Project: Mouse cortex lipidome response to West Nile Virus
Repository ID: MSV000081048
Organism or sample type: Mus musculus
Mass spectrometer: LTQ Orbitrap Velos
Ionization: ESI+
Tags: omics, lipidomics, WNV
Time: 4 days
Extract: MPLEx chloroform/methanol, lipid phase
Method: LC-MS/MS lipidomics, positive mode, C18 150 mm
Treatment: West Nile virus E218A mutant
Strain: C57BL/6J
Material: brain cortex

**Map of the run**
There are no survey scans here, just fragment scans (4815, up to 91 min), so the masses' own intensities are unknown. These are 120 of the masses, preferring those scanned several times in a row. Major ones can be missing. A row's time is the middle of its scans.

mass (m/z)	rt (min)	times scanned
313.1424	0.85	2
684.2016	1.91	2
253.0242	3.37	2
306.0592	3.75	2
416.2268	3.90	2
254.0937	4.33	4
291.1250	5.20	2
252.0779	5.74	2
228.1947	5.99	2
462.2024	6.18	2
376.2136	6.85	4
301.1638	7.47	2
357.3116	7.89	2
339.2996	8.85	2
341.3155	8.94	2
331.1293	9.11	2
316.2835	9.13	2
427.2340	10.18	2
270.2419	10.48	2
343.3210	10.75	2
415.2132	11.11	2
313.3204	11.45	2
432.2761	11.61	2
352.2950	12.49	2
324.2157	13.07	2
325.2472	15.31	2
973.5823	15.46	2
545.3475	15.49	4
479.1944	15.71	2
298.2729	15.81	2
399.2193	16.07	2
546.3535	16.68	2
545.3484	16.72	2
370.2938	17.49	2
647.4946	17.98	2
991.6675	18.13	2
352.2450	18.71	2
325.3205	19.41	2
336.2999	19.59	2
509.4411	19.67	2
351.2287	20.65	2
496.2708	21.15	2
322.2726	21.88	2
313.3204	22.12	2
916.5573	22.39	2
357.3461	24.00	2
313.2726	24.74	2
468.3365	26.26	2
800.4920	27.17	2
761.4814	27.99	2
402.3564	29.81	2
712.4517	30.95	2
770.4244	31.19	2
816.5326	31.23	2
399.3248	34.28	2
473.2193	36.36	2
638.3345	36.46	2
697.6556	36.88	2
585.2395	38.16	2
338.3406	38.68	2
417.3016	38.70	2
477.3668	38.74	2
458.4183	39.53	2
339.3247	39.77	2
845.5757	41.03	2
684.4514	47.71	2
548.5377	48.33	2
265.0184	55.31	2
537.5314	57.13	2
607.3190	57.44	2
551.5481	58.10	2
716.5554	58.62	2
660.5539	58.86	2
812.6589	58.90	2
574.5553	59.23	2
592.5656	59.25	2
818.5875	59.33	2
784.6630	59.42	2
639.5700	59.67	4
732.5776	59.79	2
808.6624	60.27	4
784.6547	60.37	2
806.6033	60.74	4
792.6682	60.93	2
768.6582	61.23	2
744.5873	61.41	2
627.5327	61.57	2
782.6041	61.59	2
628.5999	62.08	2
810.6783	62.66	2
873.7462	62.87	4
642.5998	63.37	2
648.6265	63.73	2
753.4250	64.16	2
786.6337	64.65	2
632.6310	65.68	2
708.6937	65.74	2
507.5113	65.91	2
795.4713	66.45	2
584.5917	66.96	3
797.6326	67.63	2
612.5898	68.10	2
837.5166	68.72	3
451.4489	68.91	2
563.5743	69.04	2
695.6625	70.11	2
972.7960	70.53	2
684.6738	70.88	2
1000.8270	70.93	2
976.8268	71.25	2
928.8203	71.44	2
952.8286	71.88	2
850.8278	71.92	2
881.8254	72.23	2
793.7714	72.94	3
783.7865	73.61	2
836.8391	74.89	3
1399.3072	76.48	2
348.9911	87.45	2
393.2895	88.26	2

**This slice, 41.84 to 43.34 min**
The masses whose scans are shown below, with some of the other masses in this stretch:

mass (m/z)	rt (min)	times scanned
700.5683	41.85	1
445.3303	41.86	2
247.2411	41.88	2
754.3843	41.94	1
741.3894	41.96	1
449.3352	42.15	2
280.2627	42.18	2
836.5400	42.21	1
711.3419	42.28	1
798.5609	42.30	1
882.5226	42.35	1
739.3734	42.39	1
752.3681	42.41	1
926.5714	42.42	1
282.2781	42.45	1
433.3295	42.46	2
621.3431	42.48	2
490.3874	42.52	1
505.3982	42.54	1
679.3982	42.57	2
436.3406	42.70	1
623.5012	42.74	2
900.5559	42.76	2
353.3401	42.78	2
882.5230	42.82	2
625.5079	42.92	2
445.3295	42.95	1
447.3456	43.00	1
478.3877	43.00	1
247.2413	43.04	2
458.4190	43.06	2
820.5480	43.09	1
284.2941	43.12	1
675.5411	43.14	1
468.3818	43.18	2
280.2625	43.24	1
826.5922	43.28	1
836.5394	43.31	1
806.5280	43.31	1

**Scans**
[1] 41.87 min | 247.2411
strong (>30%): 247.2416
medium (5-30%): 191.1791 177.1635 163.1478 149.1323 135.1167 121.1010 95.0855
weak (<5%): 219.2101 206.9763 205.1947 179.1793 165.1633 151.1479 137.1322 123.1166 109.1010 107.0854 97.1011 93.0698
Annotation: The ion is C18H31+. Estimated probability 1.00.
Fragment ions:
247.2416 C18H31+ precursor
219.2101 C16H27+ (C2H4 lost)
205.1947 C15H25+ (C3H6 lost)
191.1791 C14H23+ (C4H8 lost)
177.1635 C13H21+ (C5H10 lost)
165.1633 C12H21+ (C6H10 lost)
163.1478 C12H19+ (C6H12 lost)
151.1479 C11H19+ (C7H12 lost)
149.1323 C11H17+ (C7H14 lost)
137.1322 C10H17+
135.1167 C10H15+
123.1166 C9H15+
121.1010 C9H13+
109.1010 C8H13+
107.0854 C8H11+
97.1011 C7H13+
95.0855 C7H11+
93.0698 C7H9+

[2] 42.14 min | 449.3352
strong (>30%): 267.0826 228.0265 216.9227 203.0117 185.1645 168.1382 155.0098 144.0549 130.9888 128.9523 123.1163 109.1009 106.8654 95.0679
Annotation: Tentative composition C26H45N2O4+.

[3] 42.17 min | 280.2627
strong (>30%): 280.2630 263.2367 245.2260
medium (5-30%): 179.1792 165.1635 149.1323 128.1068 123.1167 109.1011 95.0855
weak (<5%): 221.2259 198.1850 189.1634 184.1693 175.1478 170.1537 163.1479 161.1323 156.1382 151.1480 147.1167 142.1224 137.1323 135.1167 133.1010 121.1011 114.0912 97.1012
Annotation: The ion is C18H34NO+. Estimated probability 1.00. Likely class: Fatty Acyls.
Fragment ions:
280.2630 C18H34NO+ precursor
263.2367 C18H31O+ (NH3 lost)
245.2260 C18H29+ (H2O + NH3 lost)
198.1850 C12H24NO+ (C6H10 lost)
184.1693 C11H22NO+ (C7H12 lost)
179.1792 C13H23+
170.1537 C10H20NO+
165.1635 C12H21+
163.1479 C12H19+
156.1382 C9H18NO+
151.1480 C11H19+
149.1323 C11H17+
147.1167 C11H15+
142.1224 C8H16NO+
137.1323 C10H17+
135.1167 C10H15+
133.1010 C10H13+
128.1068 C7H14NO+
123.1167 C9H15+
121.1011 C9H13+
114.0912 C6H12NO+
109.1011 C8H13+
97.1012 C7H13+
95.0855 C7H11+

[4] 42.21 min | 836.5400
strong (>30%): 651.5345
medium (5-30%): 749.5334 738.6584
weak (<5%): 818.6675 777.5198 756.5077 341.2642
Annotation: Fragments are those of a phosphatidylserine. Mass fits PS 40:6, C46H78NO10P, as [M+H]+. Only the total of carbons and double bonds is known.
Fragment ions:
651.5345 C43H71O4+

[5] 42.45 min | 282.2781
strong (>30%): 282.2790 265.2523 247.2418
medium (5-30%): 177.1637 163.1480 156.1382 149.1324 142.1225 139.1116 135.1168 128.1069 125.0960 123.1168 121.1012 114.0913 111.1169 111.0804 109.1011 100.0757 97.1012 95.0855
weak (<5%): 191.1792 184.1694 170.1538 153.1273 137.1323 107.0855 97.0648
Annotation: A weak lead: FA 18:1 amide, C18H35NO, [M+H]+. Estimated probability 0.53.
Fragment ions:
282.2790 C18H36NO+ precursor
265.2523 C18H33O+ (NH3 lost)
247.2418 C18H31+ (H2O + NH3 lost)
184.1694 C11H22NO+ (C7H14 lost)
170.1538 C10H20NO+
156.1382 C9H18NO+
153.1273 C10H17O+
149.1324 C11H17+
142.1225 C8H16NO+
139.1116 C9H15O+
137.1323 C10H17+
135.1168 C10H15+
128.1069 C7H14NO+
125.0960 C8H13O+
123.1168 C9H15+
121.1012 C9H13+
114.0913 C6H12NO+
111.1169 C8H15+
111.0804 C7H11O+
109.1011 C8H13+
107.0855 C8H11+
100.0757 C5H10NO+
97.1012 C7H13+
97.0648 C6H9O+
95.0855 C7H11+

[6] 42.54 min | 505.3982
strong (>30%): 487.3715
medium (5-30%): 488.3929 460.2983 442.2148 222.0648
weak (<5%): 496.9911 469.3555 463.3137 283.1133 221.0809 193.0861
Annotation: Tentative composition C30H53N2O4+. A better scan would help confirm this. Some main peaks are unassigned, so the spectrum may be mixed.

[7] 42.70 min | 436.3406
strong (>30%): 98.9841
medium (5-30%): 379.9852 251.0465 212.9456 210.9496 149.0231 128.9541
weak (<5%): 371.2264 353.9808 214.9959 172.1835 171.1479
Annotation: Tentative composition C26H46NO4+. Some main peaks are unassigned, so the spectrum may be mixed.

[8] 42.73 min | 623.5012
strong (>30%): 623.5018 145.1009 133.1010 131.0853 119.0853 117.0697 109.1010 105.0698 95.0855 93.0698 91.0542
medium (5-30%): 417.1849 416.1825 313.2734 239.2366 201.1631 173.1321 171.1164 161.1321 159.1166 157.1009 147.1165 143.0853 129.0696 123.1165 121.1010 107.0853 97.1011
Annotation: C41H67O4+; most likely C41H68O5 as [M+H-H2O]+. No structure assigned. Estimated probability 0.96. Likely class: Glycerolipids.
Fragment ions:
623.5018 C41H67O4+ precursor
313.2734 C19H37O3+
239.2366 C16H31O+
201.1631 C15H21+
173.1321 C13H17+
171.1164 C13H15+
161.1321 C12H17+
159.1166 C12H15+
157.1009 C12H13+
147.1165 C11H15+
145.1009 C11H13+
143.0853 C11H11+
133.1010 C10H13+
131.0853 C10H11+
129.0696 C10H9+
123.1165 C9H15+
121.1010 C9H13+
119.0853 C9H11+
117.0697 C9H9+
109.1010 C8H13+
107.0853 C8H11+
105.0698 C8H9+
97.1011 C7H13+
95.0855 C7H11+
93.0698 C7H9+
91.0542 C7H7+

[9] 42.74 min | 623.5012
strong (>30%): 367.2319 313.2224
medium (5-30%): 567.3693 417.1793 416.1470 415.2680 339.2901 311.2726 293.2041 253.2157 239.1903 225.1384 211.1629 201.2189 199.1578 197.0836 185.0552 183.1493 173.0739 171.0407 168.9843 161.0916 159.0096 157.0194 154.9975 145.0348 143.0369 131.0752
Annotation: The ion is C41H67O4+. A better scan would help confirm this. Some main peaks are unassigned, so the spectrum may be mixed.

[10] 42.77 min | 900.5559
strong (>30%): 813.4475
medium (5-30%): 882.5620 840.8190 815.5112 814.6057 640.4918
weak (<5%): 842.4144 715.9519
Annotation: Tentative composition C47H83NO13P+. This ion alone may not settle the call.

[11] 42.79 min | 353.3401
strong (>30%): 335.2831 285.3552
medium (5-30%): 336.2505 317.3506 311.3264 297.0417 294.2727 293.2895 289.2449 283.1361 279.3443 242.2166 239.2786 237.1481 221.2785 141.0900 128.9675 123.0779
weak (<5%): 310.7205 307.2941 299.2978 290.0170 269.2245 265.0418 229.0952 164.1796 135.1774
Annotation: The ion is C23H45O2+. A better scan would help confirm this. Some main peaks are unassigned, so the spectrum may be mixed.

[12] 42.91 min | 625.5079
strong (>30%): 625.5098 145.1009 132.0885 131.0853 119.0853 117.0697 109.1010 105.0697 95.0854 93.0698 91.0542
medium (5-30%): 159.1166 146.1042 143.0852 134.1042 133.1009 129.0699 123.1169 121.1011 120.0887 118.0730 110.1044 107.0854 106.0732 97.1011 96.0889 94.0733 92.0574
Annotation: Small ions: 159.1166 C12H15+, 145.1009 C11H13+, 143.0852 C11H11+, 133.1009 C10H13+, 131.0853 C10H11+, 129.0699 C10H9+, 123.1169 C9H15+, 121.1011 C9H13+, 119.0853 C9H11+, 117.0697 C9H9+, 109.1010 C8H13+, 107.0854 C8H11+, 105.0697 C8H9+, 97.1011 C7H13+, 95.0854 C7H11+, 93.0698 C7H9+, 91.0542 C7H7+. Commonly read as 91.0542 (benzyl or tropylium), though other structures fit.

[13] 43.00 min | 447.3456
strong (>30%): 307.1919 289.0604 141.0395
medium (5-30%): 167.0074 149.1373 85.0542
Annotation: C28H47O4+; most likely C28H46O4 as [M+H]+. No structure assigned. Some main peaks are unassigned, so the spectrum may be mixed.

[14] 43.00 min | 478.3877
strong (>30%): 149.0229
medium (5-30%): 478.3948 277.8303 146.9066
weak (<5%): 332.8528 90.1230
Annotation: Tentative composition C29H52NO4+. Estimated probability 0.90.
Fragment ions:
149.0229 C8H5O3+

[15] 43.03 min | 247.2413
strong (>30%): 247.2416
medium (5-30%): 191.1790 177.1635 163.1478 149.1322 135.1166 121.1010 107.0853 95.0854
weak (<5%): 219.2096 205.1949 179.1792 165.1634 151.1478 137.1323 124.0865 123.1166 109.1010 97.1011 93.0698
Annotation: The ion is C18H31+. Estimated probability 1.00.
Fragment ions:
247.2416 C18H31+ precursor
205.1949 C15H25+ (C3H6 lost)
191.1790 C14H23+ (C4H8 lost)
177.1635 C13H21+ (C5H10 lost)
165.1634 C12H21+ (C6H10 lost)
163.1478 C12H19+ (C6H12 lost)
151.1478 C11H19+ (C7H12 lost)
149.1322 C11H17+ (C7H14 lost)
137.1323 C10H17+
135.1166 C10H15+
123.1166 C9H15+
121.1010 C9H13+
109.1010 C8H13+
107.0853 C8H11+
97.1011 C7H13+
95.0854 C7H11+
93.0698 C7H9+

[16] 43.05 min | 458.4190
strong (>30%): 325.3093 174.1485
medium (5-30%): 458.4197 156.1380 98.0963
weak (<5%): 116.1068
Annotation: C27H56NO4+; most likely C27H55NO4 as [M+H]+. No structure assigned. Estimated probability 0.94. Likely class: Fatty Acyls.
Fragment ions:
458.4197 C27H56NO4+ precursor
325.3093 C21H41O2+
174.1485 C9H20NO2+
156.1380 C9H18NO+
116.1068 C6H14NO+
98.0963 C6H12N+
Ranked candidates for C27H55NO4 [M+H]+:
CCCCCCCCCCCCCCCCCC(=O)OC(C)CN(CC(C)O)CC(C)O (in silico) 0.10
none of these 0.90

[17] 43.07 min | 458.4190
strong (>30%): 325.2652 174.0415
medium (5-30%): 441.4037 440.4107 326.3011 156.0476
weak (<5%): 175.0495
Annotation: The ion is C27H56NO4+. A better scan would help confirm this. Some main peaks are unassigned, so the spectrum may be mixed.

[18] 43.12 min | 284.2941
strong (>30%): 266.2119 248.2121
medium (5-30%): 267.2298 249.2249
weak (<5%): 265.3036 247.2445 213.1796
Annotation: Tentative composition C18H38NO+. Some main peaks are unassigned, so the spectrum may be mixed.

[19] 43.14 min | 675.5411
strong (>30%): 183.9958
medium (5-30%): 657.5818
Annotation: Tentative composition C37H76N2O6P+. A better scan would help confirm this.

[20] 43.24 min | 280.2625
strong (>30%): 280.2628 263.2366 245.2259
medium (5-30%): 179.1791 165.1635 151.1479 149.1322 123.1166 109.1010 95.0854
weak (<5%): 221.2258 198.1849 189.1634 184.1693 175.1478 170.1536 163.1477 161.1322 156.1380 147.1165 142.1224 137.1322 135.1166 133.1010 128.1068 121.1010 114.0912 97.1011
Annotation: The ion is C18H34NO+. Estimated probability 1.00. Likely class: Fatty Acyls.
Fragment ions:
280.2628 C18H34NO+ precursor
263.2366 C18H31O+ (NH3 lost)
245.2259 C18H29+ (H2O + NH3 lost)
198.1849 C12H24NO+ (C6H10 lost)
184.1693 C11H22NO+ (C7H12 lost)
179.1791 C13H23+
170.1536 C10H20NO+
165.1635 C12H21+
163.1477 C12H19+
156.1380 C9H18NO+
151.1479 C11H19+
149.1322 C11H17+
147.1165 C11H15+
142.1224 C8H16NO+
137.1322 C10H17+
135.1166 C10H15+
133.1010 C10H13+
128.1068 C7H14NO+
123.1166 C9H15+
121.1010 C9H13+
114.0912 C6H12NO+
109.1010 C8H13+
97.1011 C7H13+
95.0854 C7H11+

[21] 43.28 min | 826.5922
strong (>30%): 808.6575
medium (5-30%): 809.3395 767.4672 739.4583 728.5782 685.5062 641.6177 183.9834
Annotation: Tentative composition C46H85NO9P+. A better scan would help confirm this. Some main peaks are unassigned, so the spectrum may be mixed.

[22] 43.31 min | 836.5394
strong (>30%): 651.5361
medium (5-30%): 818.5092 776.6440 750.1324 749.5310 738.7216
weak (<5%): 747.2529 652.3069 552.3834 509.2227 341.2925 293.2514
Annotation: Level 3: PS 40:6 | C46H78NO10P | [M+H]+. Sum composition; the individual chains are not resolved.
Fragment ions:
818.5092 C46H75O10P+•
651.5361 C43H71O4+

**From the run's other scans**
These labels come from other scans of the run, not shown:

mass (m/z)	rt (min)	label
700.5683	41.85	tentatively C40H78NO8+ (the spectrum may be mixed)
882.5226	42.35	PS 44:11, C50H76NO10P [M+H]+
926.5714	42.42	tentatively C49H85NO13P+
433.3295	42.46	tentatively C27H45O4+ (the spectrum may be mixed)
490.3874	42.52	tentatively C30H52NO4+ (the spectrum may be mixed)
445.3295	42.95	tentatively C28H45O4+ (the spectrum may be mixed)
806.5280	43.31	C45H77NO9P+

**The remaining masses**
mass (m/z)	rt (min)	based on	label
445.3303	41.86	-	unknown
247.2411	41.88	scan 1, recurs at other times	C18H31+ (perhaps background, or a peak's tail)
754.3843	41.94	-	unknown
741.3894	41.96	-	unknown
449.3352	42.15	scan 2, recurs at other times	tentatively C26H45N2O4+ (perhaps background, or a peak's tail)
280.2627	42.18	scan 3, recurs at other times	C18H34NO+ (perhaps background, or a peak's tail)
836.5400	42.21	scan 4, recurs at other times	PS 40:6, C46H78NO10P [M+H]+ (perhaps background, or a peak's tail)
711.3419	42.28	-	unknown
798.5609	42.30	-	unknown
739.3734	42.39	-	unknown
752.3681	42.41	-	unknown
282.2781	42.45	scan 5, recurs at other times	tentatively FA 18:1 amide, C18H35NO [M+H]+, usually a lab contaminant (perhaps background, or a peak's tail)
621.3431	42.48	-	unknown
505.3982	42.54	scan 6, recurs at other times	tentatively C30H53N2O4+ (the spectrum may be mixed) (perhaps background, or a peak's tail)
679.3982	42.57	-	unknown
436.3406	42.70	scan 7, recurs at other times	tentatively C26H46NO4+ (the spectrum may be mixed) (perhaps background, or a peak's tail)
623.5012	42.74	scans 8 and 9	probably C41H68O5 [M+H-H2O]+
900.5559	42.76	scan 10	tentatively C47H83NO13P+
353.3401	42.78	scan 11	probably C23H45O2+ (the spectrum may be mixed)
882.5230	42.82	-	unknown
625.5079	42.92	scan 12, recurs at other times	unknown (perhaps background, or a peak's tail)
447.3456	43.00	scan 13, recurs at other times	probably C28H46O4 [M+H]+ (the spectrum may be mixed) (perhaps background, or a peak's tail)
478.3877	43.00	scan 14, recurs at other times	tentatively C29H52NO4+ (perhaps background, or a peak's tail)
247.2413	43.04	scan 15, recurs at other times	C18H31+ (perhaps background, or a peak's tail)
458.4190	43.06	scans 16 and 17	probably C27H55NO4 [M+H]+
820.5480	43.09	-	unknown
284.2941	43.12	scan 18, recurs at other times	tentatively C18H38NO+ (the spectrum may be mixed) (perhaps background, or a peak's tail)
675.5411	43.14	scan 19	tentatively C37H76N2O6P+
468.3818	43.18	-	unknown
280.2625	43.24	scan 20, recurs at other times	C18H34NO+ (perhaps background, or a peak's tail)
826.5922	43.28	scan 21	tentatively C46H85NO9P+ (the spectrum may be mixed)
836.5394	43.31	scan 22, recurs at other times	PS 40:6, C46H78NO10P [M+H]+ (perhaps background, or a peak's tail)